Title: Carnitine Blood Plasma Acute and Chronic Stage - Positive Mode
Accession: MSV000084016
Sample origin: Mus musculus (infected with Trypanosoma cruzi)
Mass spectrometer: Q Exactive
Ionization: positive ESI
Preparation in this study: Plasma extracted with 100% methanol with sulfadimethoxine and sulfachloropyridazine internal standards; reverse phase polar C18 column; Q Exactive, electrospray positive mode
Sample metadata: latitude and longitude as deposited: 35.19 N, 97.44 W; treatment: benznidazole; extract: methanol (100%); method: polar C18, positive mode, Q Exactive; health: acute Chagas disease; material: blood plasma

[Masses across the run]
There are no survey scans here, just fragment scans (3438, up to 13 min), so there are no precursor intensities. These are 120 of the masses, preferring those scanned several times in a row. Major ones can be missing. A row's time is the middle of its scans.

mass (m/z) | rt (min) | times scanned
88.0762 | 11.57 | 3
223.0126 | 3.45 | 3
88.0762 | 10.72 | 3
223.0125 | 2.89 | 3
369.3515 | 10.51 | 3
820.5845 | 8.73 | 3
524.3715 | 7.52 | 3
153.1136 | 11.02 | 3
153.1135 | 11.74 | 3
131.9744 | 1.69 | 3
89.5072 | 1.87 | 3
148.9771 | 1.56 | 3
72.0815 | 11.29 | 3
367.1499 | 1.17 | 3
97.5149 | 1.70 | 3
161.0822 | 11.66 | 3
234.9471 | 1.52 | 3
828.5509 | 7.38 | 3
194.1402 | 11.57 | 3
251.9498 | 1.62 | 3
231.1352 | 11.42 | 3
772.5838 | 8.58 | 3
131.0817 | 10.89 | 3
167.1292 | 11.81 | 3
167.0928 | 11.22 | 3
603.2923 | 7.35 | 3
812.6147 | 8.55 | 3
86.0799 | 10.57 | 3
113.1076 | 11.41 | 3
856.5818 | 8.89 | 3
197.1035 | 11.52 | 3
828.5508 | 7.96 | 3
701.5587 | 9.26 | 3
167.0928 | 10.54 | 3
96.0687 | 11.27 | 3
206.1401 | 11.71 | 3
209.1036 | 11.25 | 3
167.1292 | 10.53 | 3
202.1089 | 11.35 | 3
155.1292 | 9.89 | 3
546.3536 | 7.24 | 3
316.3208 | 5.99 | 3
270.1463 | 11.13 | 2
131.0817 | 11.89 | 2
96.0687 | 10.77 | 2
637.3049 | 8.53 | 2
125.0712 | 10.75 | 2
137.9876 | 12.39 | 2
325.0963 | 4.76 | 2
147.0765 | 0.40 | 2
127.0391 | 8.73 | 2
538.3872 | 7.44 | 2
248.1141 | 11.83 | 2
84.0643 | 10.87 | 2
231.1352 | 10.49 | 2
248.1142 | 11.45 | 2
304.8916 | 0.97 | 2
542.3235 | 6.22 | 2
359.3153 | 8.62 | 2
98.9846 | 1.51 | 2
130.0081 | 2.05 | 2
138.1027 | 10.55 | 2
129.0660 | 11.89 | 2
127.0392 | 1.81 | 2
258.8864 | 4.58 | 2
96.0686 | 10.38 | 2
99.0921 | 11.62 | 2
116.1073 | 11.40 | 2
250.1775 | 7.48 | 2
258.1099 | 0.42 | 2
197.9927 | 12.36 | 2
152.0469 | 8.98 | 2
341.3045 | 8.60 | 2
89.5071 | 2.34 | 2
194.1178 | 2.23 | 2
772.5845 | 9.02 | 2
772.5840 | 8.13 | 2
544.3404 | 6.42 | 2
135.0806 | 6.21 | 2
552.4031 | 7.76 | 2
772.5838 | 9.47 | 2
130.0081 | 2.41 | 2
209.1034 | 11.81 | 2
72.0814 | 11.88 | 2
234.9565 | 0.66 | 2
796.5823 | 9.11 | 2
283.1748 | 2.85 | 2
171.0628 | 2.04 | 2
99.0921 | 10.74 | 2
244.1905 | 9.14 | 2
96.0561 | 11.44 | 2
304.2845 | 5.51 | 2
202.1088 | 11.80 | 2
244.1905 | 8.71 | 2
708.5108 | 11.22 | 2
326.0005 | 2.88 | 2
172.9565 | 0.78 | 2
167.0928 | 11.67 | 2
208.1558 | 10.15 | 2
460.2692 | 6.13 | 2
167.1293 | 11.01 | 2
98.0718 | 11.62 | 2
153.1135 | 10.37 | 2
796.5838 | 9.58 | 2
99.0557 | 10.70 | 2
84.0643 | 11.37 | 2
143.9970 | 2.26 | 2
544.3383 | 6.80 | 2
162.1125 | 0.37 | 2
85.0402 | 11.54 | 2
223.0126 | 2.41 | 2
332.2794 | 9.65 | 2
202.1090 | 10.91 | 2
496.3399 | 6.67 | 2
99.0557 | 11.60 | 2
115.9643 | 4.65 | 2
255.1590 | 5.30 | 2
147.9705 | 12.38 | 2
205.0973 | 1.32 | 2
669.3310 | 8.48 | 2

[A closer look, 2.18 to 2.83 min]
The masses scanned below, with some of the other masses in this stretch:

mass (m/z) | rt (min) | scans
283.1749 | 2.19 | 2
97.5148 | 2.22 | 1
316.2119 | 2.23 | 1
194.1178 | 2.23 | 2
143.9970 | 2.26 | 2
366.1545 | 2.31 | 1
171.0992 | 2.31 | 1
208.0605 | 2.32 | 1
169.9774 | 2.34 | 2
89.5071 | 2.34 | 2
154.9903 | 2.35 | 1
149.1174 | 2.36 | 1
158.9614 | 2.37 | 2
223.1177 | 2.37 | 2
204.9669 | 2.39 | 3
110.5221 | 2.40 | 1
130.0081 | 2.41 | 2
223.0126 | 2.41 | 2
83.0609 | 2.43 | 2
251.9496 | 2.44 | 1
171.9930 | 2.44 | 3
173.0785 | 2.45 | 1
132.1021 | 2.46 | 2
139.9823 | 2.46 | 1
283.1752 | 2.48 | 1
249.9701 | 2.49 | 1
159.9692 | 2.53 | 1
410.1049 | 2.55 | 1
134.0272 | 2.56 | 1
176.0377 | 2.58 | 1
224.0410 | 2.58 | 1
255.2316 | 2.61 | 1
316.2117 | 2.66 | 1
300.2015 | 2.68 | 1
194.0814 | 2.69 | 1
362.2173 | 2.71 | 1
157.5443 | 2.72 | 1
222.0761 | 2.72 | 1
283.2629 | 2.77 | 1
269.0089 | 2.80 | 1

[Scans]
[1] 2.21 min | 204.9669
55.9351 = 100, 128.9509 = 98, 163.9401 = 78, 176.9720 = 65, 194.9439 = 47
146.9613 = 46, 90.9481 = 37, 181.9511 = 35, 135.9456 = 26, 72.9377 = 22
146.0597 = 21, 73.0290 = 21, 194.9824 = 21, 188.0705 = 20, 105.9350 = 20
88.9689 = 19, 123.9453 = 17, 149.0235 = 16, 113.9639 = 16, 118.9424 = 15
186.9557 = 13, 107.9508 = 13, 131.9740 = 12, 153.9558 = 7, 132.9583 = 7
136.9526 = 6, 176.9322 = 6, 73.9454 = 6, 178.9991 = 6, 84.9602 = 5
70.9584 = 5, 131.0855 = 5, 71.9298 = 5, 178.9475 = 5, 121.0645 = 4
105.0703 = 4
Likely inorganic or metal-containing ion. (p = 0.80)

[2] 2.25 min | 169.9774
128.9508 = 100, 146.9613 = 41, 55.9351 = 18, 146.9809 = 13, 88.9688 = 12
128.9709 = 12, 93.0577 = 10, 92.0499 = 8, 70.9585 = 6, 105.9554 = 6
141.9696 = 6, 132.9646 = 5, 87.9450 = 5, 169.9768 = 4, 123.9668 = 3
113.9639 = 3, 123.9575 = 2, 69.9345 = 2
Likely inorganic or metal-containing ion. (p = 0.80)

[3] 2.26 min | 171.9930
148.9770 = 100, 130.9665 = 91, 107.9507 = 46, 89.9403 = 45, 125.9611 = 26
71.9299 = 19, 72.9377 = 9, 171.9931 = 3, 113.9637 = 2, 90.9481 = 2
Likely inorganic or metal-containing ion. (p = 0.80)

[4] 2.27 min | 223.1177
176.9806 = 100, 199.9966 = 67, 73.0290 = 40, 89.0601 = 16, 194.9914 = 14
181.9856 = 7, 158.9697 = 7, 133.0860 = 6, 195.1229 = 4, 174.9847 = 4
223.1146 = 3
Ion formula C9H19O6+; adduct and structure open. Much of the strong signal is not assigned to this ion.

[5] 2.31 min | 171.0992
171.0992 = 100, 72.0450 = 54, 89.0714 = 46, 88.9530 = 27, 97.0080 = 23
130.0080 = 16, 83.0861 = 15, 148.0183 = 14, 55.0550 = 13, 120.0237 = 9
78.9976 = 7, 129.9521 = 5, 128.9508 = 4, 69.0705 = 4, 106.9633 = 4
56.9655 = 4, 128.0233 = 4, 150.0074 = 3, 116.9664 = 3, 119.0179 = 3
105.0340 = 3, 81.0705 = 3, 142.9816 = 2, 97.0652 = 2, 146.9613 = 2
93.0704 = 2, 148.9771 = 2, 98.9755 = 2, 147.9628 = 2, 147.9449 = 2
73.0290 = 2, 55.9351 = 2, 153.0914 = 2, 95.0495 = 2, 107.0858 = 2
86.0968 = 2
Ion formula probably C7H16NaO3+. This ion alone may not settle the call.

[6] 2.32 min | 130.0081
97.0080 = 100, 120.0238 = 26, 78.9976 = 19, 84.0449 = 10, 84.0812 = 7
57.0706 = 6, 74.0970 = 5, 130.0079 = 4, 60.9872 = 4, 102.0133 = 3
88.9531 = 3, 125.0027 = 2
Reads as aluminium adduct ion (AlC3H5NO3+). (p = 0.52)

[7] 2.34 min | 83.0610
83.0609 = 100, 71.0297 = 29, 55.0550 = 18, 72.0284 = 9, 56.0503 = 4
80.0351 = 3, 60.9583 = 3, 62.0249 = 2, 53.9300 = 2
C4H7N2+; most likely C4H6N2 as [M+H]+. No structure assigned.

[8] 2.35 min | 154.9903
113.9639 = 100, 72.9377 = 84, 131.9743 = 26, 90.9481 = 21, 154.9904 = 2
Likely inorganic or metal-containing ion. (p = 0.80)

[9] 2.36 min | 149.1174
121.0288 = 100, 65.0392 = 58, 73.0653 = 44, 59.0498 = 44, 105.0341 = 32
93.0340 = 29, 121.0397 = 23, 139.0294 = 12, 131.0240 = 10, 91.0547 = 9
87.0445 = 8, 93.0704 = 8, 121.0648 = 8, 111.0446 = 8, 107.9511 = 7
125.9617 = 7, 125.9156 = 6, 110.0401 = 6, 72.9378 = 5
Ion formula probably C7H17O3+.

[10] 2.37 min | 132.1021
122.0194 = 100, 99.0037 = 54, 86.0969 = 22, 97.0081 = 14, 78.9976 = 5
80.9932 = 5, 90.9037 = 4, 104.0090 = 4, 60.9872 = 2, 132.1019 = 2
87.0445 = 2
Ion formula C6H14NO2+; adduct and structure open. Much of the strong signal is not assigned to this ion.

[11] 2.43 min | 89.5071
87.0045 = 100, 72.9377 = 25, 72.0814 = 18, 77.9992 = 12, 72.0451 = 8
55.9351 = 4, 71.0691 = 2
No confident match or formula.

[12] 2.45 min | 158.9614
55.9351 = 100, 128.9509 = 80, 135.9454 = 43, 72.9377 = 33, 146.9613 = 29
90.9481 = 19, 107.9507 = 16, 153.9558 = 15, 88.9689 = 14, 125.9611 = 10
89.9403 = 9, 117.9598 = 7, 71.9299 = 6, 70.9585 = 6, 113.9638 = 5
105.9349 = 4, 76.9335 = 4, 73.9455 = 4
Likely salt cluster ion. (p = 0.80)

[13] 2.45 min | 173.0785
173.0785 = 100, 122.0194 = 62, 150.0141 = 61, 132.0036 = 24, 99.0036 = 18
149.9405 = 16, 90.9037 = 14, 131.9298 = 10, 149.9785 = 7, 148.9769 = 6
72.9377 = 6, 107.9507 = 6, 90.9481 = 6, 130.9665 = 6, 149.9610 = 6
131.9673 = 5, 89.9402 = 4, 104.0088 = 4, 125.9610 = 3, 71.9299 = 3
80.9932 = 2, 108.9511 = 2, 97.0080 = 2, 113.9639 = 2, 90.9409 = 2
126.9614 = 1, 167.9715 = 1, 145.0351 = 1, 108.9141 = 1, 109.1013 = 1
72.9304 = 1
Ion formula C6H14NaO4+; adduct and structure open. This ion alone may not settle the call. Much of the strong signal is not assigned to this ion.

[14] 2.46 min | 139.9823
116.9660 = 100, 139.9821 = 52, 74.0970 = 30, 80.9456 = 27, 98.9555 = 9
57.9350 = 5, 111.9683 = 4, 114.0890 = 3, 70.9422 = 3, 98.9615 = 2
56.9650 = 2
Likely inorganic or metal-containing ion. (p = 0.80)

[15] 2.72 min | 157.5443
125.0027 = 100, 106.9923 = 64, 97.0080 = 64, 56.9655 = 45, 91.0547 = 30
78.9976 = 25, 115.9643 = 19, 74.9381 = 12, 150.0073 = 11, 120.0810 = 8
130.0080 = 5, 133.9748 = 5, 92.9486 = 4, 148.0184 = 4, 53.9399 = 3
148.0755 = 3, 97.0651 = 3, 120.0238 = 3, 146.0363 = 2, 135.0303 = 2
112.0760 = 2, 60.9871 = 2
No confident match or formula.

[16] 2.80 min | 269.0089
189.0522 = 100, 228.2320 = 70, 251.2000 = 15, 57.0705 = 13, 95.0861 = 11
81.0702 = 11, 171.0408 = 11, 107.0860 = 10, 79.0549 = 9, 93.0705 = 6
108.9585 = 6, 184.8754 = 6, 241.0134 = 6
Mass differences fit SO3 to 189.0522. Small ions: 171.0408 C6H7N2O4+, 57.0705 C4H9+.

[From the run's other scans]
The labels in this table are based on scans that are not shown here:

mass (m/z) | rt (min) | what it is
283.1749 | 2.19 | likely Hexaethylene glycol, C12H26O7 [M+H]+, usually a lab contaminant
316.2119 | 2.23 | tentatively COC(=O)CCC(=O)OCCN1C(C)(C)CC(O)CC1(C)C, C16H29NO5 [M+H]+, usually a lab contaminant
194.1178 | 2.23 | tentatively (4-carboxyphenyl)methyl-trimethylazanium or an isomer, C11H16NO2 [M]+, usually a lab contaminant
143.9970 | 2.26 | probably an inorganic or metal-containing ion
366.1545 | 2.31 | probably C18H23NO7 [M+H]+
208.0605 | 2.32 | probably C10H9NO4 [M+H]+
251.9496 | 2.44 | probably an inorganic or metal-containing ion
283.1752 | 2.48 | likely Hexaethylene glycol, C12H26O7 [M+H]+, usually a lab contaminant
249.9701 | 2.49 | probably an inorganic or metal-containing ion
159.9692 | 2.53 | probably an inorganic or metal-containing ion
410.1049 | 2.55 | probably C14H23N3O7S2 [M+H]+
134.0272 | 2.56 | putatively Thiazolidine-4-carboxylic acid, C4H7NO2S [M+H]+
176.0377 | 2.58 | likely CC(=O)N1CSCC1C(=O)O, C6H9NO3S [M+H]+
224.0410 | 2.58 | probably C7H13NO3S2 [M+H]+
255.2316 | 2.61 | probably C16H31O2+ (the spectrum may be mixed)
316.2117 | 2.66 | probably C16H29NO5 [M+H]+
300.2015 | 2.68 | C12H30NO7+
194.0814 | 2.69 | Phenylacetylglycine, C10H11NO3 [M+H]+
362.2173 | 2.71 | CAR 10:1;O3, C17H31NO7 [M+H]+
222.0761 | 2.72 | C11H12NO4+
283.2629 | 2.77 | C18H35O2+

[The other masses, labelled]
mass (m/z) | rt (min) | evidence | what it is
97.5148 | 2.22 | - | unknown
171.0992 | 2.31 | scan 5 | tentatively C7H16NaO3+
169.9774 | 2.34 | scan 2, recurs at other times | probably an inorganic or metal-containing ion (perhaps background, or a peak's tail)
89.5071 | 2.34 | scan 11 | unknown
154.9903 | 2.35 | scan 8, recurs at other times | probably an inorganic or metal-containing ion (perhaps background, or a peak's tail)
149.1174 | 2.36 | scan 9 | tentatively C7H17O3+
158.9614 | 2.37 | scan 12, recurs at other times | probably a salt cluster ion (perhaps background, or a peak's tail)
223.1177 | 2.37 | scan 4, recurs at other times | probably C9H19O6+ (the spectrum may be mixed) (perhaps background, or a peak's tail)
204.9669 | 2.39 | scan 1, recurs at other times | probably an inorganic or metal-containing ion (perhaps background, or a peak's tail)
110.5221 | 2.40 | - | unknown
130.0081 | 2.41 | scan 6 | probably an aluminium adduct ion
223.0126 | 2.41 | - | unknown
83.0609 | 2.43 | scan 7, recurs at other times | probably C4H6N2 [M+H]+ (perhaps background, or a peak's tail)
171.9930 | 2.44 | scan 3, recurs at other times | probably an inorganic or metal-containing ion (perhaps background, or a peak's tail)
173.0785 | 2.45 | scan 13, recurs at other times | probably C6H14NaO4+ (the spectrum may be mixed) (perhaps background, or a peak's tail)
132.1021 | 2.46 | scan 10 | probably C6H14NO2+ (the spectrum may be mixed)
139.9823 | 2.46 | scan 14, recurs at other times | probably an inorganic or metal-containing ion (perhaps background, or a peak's tail)
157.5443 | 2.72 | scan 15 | unknown
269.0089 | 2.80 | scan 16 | unknown